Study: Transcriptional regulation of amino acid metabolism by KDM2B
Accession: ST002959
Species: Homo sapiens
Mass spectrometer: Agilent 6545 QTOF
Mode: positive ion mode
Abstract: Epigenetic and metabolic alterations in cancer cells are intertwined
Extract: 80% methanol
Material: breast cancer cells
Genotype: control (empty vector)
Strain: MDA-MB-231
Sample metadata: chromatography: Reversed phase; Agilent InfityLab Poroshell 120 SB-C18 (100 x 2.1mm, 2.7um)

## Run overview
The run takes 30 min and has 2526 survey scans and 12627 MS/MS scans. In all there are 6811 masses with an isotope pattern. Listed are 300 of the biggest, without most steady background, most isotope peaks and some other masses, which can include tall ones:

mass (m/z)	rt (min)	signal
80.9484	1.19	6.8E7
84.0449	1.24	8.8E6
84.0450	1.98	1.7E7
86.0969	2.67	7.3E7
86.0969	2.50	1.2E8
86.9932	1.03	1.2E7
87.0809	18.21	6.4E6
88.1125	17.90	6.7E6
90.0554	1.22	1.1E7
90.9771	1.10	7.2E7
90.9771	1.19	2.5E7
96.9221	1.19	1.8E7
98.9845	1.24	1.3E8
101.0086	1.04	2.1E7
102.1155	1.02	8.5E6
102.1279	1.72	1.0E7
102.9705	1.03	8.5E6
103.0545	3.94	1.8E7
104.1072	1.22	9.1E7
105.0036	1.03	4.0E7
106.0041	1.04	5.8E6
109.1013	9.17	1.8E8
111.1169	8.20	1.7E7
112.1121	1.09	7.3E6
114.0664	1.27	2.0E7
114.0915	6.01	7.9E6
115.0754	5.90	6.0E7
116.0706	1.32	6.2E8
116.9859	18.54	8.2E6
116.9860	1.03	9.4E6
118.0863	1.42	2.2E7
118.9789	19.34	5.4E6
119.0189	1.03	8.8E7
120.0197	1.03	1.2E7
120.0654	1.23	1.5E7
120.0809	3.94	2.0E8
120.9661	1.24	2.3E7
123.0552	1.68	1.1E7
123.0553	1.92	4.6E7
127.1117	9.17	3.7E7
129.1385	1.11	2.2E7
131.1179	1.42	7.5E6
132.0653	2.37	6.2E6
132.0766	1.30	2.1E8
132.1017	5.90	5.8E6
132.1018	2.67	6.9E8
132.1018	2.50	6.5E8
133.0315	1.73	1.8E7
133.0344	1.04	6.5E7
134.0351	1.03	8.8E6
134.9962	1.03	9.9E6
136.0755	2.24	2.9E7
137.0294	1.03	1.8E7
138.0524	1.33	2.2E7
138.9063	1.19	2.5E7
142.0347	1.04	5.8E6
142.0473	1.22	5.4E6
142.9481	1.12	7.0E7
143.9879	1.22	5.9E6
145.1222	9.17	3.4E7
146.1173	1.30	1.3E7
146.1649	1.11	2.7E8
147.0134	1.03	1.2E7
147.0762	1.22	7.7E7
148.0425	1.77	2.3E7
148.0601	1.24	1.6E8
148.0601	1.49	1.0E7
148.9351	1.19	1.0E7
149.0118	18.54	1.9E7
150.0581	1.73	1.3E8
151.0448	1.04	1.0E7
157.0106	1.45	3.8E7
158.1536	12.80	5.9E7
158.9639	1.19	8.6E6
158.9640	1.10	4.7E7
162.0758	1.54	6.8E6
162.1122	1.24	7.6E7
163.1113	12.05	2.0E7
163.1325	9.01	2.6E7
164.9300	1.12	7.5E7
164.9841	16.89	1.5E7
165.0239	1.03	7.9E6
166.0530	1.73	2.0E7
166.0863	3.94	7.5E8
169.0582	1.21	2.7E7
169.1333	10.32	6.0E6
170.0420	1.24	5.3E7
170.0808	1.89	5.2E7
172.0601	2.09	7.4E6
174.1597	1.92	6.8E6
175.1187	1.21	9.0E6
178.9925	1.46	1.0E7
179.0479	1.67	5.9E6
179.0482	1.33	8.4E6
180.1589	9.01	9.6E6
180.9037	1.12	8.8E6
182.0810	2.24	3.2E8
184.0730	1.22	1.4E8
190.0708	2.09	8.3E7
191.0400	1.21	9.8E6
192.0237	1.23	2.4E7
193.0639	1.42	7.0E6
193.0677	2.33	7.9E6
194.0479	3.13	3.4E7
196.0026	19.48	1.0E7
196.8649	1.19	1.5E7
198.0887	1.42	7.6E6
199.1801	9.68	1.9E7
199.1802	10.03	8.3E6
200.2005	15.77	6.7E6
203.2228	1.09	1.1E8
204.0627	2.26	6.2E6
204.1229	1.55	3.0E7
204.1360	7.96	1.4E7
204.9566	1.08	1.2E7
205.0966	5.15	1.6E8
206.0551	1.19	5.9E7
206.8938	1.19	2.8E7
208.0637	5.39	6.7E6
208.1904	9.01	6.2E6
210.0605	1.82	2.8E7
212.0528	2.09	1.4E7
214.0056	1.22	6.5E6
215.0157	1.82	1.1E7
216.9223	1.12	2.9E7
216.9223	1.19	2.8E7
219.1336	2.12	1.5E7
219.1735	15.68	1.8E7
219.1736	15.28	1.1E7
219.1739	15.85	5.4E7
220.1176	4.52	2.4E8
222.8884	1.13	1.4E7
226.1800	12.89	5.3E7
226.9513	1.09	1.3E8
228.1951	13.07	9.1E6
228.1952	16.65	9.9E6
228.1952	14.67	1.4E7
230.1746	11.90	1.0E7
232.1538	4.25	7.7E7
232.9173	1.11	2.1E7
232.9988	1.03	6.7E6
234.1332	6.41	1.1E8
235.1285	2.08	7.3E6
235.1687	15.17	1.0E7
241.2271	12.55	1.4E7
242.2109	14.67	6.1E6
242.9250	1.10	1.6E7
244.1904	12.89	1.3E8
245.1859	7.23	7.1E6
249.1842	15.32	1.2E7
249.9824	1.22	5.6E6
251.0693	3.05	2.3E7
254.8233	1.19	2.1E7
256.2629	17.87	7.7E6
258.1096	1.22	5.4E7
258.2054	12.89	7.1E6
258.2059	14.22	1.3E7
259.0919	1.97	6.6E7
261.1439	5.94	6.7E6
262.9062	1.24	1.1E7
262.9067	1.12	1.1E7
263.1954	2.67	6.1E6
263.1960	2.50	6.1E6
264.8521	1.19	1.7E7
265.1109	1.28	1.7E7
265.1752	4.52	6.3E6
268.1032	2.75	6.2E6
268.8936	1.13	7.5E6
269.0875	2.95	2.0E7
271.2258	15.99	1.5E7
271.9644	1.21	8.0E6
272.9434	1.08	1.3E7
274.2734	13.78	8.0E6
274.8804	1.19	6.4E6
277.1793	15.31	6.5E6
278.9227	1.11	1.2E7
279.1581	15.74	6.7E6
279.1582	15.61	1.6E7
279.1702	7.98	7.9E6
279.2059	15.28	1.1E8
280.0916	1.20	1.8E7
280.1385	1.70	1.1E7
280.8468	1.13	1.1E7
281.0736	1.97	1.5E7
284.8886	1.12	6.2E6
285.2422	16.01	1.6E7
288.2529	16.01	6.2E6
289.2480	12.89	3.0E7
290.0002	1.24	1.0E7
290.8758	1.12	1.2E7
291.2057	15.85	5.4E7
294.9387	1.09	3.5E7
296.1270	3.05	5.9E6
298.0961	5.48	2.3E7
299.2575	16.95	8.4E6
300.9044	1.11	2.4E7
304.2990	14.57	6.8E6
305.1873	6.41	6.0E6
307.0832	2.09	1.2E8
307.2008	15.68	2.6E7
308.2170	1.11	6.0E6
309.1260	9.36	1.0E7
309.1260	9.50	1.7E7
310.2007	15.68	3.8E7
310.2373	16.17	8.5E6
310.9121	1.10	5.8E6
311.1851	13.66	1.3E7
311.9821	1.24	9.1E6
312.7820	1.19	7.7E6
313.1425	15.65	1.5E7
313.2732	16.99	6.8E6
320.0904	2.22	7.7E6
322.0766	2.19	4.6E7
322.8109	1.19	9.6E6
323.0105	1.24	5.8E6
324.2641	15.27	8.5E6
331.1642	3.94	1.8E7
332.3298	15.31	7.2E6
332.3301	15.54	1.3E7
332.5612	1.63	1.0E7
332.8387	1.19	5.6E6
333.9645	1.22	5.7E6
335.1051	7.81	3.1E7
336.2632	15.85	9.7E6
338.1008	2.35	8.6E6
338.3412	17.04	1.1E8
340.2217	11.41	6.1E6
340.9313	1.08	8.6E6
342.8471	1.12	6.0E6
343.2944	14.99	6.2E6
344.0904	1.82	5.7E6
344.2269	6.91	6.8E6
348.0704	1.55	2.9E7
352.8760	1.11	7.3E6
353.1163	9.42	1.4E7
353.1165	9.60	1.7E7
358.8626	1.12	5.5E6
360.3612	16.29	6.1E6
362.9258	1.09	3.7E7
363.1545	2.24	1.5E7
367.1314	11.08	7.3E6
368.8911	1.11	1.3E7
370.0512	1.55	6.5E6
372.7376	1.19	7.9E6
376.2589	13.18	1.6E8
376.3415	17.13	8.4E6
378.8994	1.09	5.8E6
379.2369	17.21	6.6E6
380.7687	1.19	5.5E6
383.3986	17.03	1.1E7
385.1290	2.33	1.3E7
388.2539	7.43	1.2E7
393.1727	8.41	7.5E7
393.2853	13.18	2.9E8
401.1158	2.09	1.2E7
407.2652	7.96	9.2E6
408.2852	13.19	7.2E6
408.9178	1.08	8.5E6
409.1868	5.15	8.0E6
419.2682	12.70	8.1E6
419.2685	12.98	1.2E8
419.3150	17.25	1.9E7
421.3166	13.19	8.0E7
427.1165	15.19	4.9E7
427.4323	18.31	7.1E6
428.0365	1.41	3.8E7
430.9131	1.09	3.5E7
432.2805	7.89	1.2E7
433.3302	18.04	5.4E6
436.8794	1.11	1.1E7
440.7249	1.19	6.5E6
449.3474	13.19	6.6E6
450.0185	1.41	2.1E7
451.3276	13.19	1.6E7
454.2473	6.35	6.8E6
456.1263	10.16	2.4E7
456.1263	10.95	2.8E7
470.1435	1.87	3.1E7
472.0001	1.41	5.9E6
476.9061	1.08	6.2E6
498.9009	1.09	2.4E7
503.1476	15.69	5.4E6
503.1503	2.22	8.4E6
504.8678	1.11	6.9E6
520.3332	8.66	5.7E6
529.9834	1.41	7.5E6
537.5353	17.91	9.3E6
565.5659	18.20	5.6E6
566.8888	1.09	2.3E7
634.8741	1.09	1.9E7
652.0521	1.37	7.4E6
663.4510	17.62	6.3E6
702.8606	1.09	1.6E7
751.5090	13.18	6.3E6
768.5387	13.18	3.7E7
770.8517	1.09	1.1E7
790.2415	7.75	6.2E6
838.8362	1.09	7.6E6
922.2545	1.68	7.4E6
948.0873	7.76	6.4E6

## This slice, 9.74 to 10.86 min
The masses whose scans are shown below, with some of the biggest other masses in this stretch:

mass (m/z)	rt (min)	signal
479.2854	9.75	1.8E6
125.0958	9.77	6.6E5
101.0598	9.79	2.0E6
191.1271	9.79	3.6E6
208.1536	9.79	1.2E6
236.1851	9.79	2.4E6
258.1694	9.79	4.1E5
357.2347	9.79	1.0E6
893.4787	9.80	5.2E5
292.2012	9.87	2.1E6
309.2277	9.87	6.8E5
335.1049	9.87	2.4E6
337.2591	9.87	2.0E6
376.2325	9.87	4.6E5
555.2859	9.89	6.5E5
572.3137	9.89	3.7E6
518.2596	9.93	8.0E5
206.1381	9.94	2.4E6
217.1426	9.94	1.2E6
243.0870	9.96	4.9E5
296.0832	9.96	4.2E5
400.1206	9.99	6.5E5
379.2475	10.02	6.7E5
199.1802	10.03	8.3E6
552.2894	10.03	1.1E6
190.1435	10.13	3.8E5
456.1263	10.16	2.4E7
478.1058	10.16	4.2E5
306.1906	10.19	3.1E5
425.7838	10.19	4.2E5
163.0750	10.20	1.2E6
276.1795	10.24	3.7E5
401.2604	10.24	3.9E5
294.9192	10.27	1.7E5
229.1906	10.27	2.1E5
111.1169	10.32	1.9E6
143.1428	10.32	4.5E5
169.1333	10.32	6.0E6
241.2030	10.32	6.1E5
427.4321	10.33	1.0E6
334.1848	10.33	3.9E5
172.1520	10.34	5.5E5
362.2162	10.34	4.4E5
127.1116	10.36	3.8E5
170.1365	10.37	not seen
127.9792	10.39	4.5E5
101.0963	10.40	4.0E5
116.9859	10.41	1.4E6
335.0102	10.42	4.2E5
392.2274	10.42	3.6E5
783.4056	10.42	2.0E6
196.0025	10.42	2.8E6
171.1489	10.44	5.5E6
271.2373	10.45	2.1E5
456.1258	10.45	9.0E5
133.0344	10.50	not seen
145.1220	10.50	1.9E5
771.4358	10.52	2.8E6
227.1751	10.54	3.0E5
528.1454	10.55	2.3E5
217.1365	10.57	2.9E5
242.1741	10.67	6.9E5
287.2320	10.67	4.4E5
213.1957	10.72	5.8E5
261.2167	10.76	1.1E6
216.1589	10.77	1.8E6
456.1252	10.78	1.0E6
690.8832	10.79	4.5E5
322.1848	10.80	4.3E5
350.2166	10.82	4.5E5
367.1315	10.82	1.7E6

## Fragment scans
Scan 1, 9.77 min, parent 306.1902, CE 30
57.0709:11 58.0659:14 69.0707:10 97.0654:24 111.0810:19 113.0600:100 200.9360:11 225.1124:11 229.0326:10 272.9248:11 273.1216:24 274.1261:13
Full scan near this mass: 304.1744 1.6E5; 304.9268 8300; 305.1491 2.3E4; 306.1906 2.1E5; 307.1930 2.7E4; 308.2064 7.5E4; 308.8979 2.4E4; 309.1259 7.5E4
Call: Tentative composition C14H28NO6+.
Peaks:
- 57.0709 C4H9+
- 69.0707 C5H9+
- 97.0654 C6H9O+
- 111.0810 C7H11O+
- 113.0600 C6H9O2+
- 225.1124 C12H17O4+

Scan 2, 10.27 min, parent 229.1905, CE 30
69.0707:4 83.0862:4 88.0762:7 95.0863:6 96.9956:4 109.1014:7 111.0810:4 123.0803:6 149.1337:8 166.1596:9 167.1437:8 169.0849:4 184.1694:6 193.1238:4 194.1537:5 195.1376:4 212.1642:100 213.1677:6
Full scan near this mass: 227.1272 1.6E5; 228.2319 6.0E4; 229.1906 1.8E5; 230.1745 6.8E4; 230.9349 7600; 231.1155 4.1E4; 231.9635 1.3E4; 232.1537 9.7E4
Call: C12H25N2O2+; most likely C12H21NO2 as [M+NH4]+. No structure assigned.

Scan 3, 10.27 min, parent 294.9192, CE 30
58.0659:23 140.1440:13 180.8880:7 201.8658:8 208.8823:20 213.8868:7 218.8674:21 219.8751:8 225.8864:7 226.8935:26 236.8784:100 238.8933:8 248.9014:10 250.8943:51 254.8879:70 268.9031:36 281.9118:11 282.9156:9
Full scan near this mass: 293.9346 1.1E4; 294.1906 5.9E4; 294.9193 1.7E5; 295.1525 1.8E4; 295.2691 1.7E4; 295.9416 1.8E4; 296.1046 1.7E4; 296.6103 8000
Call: Reads as inorganic or metal-containing ion.

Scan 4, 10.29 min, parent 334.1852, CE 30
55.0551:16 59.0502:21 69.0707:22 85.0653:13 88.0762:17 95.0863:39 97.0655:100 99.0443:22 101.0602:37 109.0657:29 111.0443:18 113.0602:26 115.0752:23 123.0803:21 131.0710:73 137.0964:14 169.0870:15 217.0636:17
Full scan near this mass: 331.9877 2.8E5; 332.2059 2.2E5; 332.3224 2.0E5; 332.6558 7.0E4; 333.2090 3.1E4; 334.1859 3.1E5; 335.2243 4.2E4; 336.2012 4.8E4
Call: C15H28NO7+; most likely C15H24O7 as [M+NH4]+. No structure assigned.
Possible structures for C15H24O7 [M+NH4]+ (probability):
- CC1(C)OCC(C2OC(C)(C)OC2C2OC(C)(C)OC2=O)O1, p=0.11
- something else, p=0.89
Peaks:
- 55.0551 C4H7+
- 59.0502 C3H7O+
- 69.0707 C5H9+
- 85.0653 C5H9O+
- 95.0863 C7H11+
- 97.0655 C6H9O+
- 99.0443 C5H7O2+
- 101.0602 C5H9O2+
- 109.0657 C7H9O+
- 111.0443 C6H7O2+
- 113.0602 C6H9O2+
- 115.0752 C6H11O2+
- 123.0803 C8H11O+
- 131.0710 C6H11O3+
- 137.0964 C9H13O+
- 169.0870 C9H13O3+

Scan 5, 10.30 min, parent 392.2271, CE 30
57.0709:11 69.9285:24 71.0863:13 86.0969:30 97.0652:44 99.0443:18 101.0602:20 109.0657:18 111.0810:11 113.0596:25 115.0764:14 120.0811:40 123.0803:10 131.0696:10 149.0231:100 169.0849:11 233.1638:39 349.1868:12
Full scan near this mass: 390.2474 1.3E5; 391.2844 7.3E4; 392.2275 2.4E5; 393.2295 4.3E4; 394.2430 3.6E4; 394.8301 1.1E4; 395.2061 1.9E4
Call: Ion formula C18H34NO8+; adduct and structure open. A better scan would help confirm this.
Peaks:
- 57.0709 C4H9+
- 71.0863 C5H11+
- 97.0652 C6H9O+
- 99.0443 C5H7O2+
- 101.0602 C5H9O2+
- 109.0657 C7H9O+
- 111.0810 C7H11O+
- 113.0596 C6H9O2+
- 115.0764 C6H11O2+
- 123.0803 C8H11O+
- 149.0231 C8H5O3+
- 349.1868 C16H29O8+

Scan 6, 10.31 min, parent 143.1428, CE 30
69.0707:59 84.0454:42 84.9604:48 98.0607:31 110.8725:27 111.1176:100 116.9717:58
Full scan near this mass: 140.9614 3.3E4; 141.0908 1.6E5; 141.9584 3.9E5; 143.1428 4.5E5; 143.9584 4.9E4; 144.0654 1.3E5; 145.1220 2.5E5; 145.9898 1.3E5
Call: C9H19O+; most likely C9H18O as [M+H]+. No structure assigned.

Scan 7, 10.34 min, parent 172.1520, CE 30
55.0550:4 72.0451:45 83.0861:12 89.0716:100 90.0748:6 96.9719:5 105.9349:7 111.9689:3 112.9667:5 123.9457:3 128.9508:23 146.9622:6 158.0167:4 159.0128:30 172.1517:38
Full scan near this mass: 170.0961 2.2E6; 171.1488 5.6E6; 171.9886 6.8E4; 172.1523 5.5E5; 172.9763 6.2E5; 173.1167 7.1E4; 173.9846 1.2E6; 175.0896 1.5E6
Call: [M+H]+ of C9H18N2O; best candidate, uncertain: 3-Cyclohexyl-1,1-dimethylurea, CN(C)C(=O)NC1CCCCC1. What was isolated is the M+1 isotope of that ion.

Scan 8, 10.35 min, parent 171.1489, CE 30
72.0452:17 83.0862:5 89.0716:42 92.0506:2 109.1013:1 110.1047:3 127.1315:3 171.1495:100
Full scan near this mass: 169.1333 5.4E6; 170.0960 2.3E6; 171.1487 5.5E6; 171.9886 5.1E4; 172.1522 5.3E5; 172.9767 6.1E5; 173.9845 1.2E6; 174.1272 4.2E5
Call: [M+H]+ of C9H18N2O; best candidate, uncertain: 3-Cyclohexyl-1,1-dimethylurea, CN(C)C(=O)NC1CCCCC1.
Possible structures for C9H18N2O [M+H]+ (probability):
- 3-Cyclohexyl-1,1-dimethylurea, CN(C)C(=O)NC1CCCCC1, p=0.65
- something else, p=0.35
Peaks:
- 72.0452 C3H6NO+
- 83.0862 C6H11+
- 89.0716 C3H9N2O+
- 171.1495 C9H19N2O+ (precursor)

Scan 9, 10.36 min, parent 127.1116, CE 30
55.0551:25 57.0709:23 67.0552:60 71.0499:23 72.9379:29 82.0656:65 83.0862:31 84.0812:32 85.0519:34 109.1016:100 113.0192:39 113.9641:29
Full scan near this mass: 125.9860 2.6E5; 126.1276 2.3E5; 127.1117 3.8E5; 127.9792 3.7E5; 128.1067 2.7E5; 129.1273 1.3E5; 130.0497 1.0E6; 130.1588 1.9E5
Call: Mass differences fit H2O to 109.1016, C4H8 to 71.0499. By mass alone: 109.1016 C8H13+, 84.0812 C5H10N+, 83.0862 C6H11+, 82.0656 C5H8N+, 71.0499 C4H7O+. Formula: undetermined. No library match.

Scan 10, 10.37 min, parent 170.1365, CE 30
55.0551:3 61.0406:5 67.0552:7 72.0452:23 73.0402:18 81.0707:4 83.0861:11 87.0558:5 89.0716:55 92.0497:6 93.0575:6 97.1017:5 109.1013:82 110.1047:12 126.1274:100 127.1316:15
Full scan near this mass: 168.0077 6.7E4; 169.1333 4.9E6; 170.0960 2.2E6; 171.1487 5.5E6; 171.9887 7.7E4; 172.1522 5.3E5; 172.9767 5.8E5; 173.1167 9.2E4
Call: C9H17N2O+; most likely C9H16N2O as [M+H]+. No structure assigned. What was isolated is the M+1 isotope of that ion.

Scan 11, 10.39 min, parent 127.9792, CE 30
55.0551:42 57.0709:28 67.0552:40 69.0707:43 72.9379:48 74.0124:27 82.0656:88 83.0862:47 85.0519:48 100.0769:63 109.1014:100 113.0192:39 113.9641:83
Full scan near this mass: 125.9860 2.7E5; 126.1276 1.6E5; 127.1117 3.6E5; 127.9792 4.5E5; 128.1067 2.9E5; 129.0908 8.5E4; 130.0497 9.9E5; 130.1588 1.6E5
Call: Reads as iron adduct ion (FeC3H6NO+). A better scan would help confirm this.

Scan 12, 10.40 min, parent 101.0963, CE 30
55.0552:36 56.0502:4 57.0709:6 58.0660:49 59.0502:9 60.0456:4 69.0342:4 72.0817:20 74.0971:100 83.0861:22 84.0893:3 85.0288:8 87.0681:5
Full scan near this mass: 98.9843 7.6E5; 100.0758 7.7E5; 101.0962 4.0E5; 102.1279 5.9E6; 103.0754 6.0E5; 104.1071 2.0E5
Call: Ion formula C6H13O+; adduct and structure open. Another ion of the same compound would help confirm this.

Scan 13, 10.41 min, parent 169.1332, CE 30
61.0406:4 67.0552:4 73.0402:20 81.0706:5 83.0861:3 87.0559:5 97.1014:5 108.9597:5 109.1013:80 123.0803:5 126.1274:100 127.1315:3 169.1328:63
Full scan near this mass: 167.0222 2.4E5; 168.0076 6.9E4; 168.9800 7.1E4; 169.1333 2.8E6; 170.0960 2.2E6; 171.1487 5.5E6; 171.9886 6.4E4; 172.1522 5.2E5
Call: C9H17N2O+; most likely C9H16N2O as [M+H]+. No structure assigned.
Peaks:
- 67.0552 C5H7+
- 73.0402 C2H5N2O+
- 81.0706 C6H9+
- 87.0559 C3H7N2O+
- 97.1014 C7H13+
- 109.1013 C8H13+
- 123.0803 C8H11O+
- 126.1274 C8H16N+
- 169.1328 C9H17N2O+ (precursor)

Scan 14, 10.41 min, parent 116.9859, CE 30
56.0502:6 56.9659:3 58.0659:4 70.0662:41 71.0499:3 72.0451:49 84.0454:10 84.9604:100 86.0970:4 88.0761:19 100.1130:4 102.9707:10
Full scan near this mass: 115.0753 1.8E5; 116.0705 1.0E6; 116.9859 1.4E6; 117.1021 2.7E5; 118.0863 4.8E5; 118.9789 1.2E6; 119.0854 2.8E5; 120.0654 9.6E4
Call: Mass differences fit CH4O to 84.9604. Formula: undetermined. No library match.

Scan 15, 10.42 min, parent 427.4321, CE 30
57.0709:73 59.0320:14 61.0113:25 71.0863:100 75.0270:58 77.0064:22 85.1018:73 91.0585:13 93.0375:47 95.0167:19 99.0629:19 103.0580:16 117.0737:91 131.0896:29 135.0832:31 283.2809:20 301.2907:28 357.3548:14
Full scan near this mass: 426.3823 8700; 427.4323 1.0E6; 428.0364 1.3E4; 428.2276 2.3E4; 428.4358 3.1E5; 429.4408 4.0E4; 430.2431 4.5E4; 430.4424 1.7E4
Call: By mass alone: 85.1018 C6H13+, 71.0863 C5H11+. Formula: undetermined. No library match.

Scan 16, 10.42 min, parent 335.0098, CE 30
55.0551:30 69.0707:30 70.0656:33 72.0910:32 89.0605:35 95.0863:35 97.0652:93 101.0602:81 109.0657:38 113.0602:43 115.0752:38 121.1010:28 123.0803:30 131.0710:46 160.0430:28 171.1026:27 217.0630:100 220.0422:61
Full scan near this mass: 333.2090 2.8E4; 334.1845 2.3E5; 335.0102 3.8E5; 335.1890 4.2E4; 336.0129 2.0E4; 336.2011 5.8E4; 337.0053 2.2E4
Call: By mass alone: 131.0710 C6H11O3+, 121.1010 C9H13+, 113.0602 C6H9O2+, 109.0657 C7H9O+, 101.0602 C5H9O2+, 97.0652 C6H9O+, 95.0863 C7H11+, 89.0605 C4H9O2+, 70.0656 C4H8N+, 69.0707 C5H9+. Formula: undetermined. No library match.

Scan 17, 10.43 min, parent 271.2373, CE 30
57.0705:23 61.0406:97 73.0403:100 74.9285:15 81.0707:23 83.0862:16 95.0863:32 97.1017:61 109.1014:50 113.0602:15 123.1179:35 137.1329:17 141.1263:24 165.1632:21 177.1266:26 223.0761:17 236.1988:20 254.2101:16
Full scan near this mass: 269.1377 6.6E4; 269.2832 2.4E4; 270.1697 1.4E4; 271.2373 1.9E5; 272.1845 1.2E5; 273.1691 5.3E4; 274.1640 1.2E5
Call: Tentative composition C15H31N2O2+.
Peaks:
- 57.0705 C4H9+
- 73.0403 C2H5N2O+
- 81.0707 C6H9+
- 83.0862 C6H11+
- 95.0863 C7H11+
- 97.1017 C7H13+
- 109.1014 C8H13+
- 113.0602 C6H9O2+
- 123.1179 C9H15+
- 137.1329 C10H17+

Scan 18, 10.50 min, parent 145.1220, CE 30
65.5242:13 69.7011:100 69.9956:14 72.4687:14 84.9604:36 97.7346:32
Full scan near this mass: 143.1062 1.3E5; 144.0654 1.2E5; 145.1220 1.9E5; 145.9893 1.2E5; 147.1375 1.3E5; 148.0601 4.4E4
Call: Ion formula C8H17O2+; adduct and structure open. A better scan would help confirm this. Much of the strong signal is not assigned to this ion.

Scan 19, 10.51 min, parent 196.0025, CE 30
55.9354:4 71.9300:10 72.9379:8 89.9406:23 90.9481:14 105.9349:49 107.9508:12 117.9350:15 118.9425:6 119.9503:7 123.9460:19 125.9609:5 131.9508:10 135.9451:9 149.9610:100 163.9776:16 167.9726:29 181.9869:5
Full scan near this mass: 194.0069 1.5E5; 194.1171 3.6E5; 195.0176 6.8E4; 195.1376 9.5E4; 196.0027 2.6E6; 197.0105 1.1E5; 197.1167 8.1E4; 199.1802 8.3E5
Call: Reads as inorganic or metal-containing ion.

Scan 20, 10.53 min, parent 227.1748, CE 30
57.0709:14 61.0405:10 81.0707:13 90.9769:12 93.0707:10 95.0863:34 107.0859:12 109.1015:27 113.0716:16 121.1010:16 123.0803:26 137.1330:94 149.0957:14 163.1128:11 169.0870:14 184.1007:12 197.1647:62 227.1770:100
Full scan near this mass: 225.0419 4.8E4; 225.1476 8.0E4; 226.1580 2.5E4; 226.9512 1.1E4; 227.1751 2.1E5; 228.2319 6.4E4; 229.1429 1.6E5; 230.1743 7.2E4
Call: Tentative composition C12H23N2O2+.
Peaks:
- 57.0709 C4H9+
- 81.0707 C6H9+
- 93.0707 C7H9+
- 95.0863 C7H11+
- 107.0859 C8H11+
- 109.1015 C8H13+
- 113.0716 C5H9N2O+
- 121.1010 C9H13+
- 123.0803 C8H11O+
- 137.1330 C10H17+
- 149.0957 C10H13O+
- 163.1128 C11H15O+
- 197.1647 C11H21N2O+
- 227.1770 C12H23N2O2+ (precursor)

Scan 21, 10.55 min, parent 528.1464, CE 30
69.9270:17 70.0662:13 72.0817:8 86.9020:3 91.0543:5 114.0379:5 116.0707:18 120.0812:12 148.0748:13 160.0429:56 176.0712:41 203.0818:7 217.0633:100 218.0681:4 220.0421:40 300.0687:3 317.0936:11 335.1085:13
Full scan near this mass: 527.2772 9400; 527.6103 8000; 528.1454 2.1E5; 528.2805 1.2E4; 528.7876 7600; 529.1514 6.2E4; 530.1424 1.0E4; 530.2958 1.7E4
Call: By mass alone: 120.0812 C8H10N+, 116.0707 C5H10NO2+. Formula: undetermined. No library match.

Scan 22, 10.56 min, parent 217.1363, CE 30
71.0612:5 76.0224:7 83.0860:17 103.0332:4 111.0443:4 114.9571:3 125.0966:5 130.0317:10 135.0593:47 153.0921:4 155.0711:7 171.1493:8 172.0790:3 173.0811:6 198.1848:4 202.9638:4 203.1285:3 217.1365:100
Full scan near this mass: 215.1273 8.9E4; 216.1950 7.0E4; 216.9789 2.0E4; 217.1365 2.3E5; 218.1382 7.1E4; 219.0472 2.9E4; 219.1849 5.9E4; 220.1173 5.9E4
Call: By mass alone: 125.0966 C8H13O+, 83.0860 C6H11+, 71.0612 C3H7N2+. Formula: undetermined. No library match.

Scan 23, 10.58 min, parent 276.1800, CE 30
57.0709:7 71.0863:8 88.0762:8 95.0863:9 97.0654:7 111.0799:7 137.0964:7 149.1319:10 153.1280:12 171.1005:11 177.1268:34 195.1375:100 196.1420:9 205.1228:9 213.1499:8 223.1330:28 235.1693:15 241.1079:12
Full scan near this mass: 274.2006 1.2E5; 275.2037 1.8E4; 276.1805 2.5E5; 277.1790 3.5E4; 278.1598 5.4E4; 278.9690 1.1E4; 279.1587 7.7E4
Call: C13H26NO5+; most likely C13H22O5 as [M+NH4]+. No structure assigned.

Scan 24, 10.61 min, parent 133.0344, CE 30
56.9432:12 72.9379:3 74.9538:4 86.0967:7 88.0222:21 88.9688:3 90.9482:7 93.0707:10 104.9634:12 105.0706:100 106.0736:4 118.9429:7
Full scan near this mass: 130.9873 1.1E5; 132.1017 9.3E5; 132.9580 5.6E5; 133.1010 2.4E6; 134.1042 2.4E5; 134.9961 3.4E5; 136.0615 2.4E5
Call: Formula: undetermined. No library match.

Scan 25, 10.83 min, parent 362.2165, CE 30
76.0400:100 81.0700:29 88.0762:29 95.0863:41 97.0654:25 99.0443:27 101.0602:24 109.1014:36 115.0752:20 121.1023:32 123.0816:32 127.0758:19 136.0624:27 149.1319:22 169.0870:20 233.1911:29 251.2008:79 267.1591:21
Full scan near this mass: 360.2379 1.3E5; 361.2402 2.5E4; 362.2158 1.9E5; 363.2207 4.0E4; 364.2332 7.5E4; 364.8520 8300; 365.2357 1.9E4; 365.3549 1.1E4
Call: C17H32NO7+; most likely C17H31NO7 as [M+H]+. No structure assigned.
Peaks:
- 76.0400 C2H6NO2+
- 81.0700 C6H9+
- 88.0762 C4H10NO+
- 95.0863 C7H11+
- 97.0654 C6H9O+
- 99.0443 C5H7O2+
- 101.0602 C5H9O2+
- 109.1014 C8H13+
- 115.0752 C6H11O2+
- 121.1023 C9H13+
- 123.0816 C8H11O+
- 127.0758 C7H11O2+
- 169.0870 C9H13O3+
- 233.1911 C16H25O+
- 251.2008 C16H27O2+
- 267.1591 C15H23O4+

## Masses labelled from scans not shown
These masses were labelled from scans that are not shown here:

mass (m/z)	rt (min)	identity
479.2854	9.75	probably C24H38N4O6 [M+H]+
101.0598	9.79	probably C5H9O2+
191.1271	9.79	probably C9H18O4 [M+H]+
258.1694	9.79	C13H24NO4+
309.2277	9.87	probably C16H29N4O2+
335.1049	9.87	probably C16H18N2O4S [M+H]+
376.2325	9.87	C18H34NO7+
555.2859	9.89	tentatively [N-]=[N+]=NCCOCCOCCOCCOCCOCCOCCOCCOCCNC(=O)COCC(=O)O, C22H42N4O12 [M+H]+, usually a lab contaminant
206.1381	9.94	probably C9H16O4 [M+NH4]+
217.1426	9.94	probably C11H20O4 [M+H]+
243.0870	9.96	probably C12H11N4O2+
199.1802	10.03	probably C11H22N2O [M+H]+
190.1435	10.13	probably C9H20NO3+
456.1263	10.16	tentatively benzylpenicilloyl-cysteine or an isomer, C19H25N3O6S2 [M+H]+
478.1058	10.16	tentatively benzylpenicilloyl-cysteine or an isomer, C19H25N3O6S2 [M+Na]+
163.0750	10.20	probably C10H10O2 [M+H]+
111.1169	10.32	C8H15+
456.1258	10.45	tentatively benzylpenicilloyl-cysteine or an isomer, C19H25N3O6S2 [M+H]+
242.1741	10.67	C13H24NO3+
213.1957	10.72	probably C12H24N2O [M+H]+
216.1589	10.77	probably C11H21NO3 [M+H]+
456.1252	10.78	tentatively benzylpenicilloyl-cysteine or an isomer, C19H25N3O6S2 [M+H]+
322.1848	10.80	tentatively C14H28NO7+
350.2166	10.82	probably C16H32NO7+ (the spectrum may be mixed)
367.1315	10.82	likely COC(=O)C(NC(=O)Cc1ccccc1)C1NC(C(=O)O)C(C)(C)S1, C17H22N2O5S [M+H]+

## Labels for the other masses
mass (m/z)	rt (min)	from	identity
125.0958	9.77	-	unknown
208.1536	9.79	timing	probably [M+NH4]+ of the molecule that gives 191.1271 (C9H18O4)
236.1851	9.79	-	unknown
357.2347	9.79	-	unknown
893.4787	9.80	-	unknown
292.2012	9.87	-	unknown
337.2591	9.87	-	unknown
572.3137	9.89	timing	probably [M+NH4]+ of the molecule that gives 555.2859 (C22H42N4O12), usually a lab contaminant
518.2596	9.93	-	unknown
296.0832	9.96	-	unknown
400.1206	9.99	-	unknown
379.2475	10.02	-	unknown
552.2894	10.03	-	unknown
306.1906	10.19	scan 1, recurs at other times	tentatively C14H28NO6+ (perhaps background, or a peak's tail)
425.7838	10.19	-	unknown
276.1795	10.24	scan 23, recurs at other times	probably C13H22O5 [M+NH4]+ (perhaps background, or a peak's tail)
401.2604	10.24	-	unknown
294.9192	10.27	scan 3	probably an inorganic or metal-containing ion
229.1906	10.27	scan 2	probably C12H21NO2 [M+NH4]+
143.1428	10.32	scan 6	probably C9H18O [M+H]+
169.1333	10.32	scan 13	probably C9H16N2O [M+H]+
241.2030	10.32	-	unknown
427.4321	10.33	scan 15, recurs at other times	unknown (perhaps background, or a peak's tail)
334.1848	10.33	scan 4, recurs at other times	probably C15H24O7 [M+NH4]+ (perhaps background, or a peak's tail)
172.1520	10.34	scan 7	perhaps an isotope peak of C9H19N2O+
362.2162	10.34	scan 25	probably C17H31NO7 [M+H]+
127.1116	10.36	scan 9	unknown
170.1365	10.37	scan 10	perhaps an isotope peak of C9H17N2O+ (not in the survey scan, so doubtful)
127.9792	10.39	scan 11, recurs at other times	probably an iron adduct ion (perhaps background, or a peak's tail)
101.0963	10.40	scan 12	probably C6H13O+
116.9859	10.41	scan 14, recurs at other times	unknown (perhaps background, or a peak's tail)
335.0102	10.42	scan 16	unknown
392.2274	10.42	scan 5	probably C18H34NO8+
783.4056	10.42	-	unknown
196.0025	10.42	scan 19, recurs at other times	probably an inorganic or metal-containing ion (perhaps background, or a peak's tail)
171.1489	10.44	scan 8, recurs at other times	tentatively 3-Cyclohexyl-1,1-dimethylurea, C9H18N2O [M+H]+ (perhaps background, or a peak's tail)
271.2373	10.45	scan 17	tentatively C15H31N2O2+
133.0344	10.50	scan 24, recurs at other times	unknown (perhaps background, or a peak's tail)
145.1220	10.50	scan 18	probably C8H17O2+ (the spectrum may be mixed)
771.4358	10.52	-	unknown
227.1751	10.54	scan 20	tentatively C12H23N2O2+
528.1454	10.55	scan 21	unknown
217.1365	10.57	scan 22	unknown
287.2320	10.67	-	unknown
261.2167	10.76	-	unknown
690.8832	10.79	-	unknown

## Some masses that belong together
- At 9.79 min, 2 masses probably come from one molecule, C9H18O4: 191.1271 [M+H]+ and 208.1536 [M+NH4]+.
- At 9.89 min, 2 masses probably come from one molecule, tentatively [N-]=[N+]=NCCOCCOCCOCCOCCOCCOCCOCCOCCNC(=O)COCC(=O)O (C22H42N4O12), usually a lab contaminant: 555.2859 [M+H]+ and 572.3137 [M+NH4]+.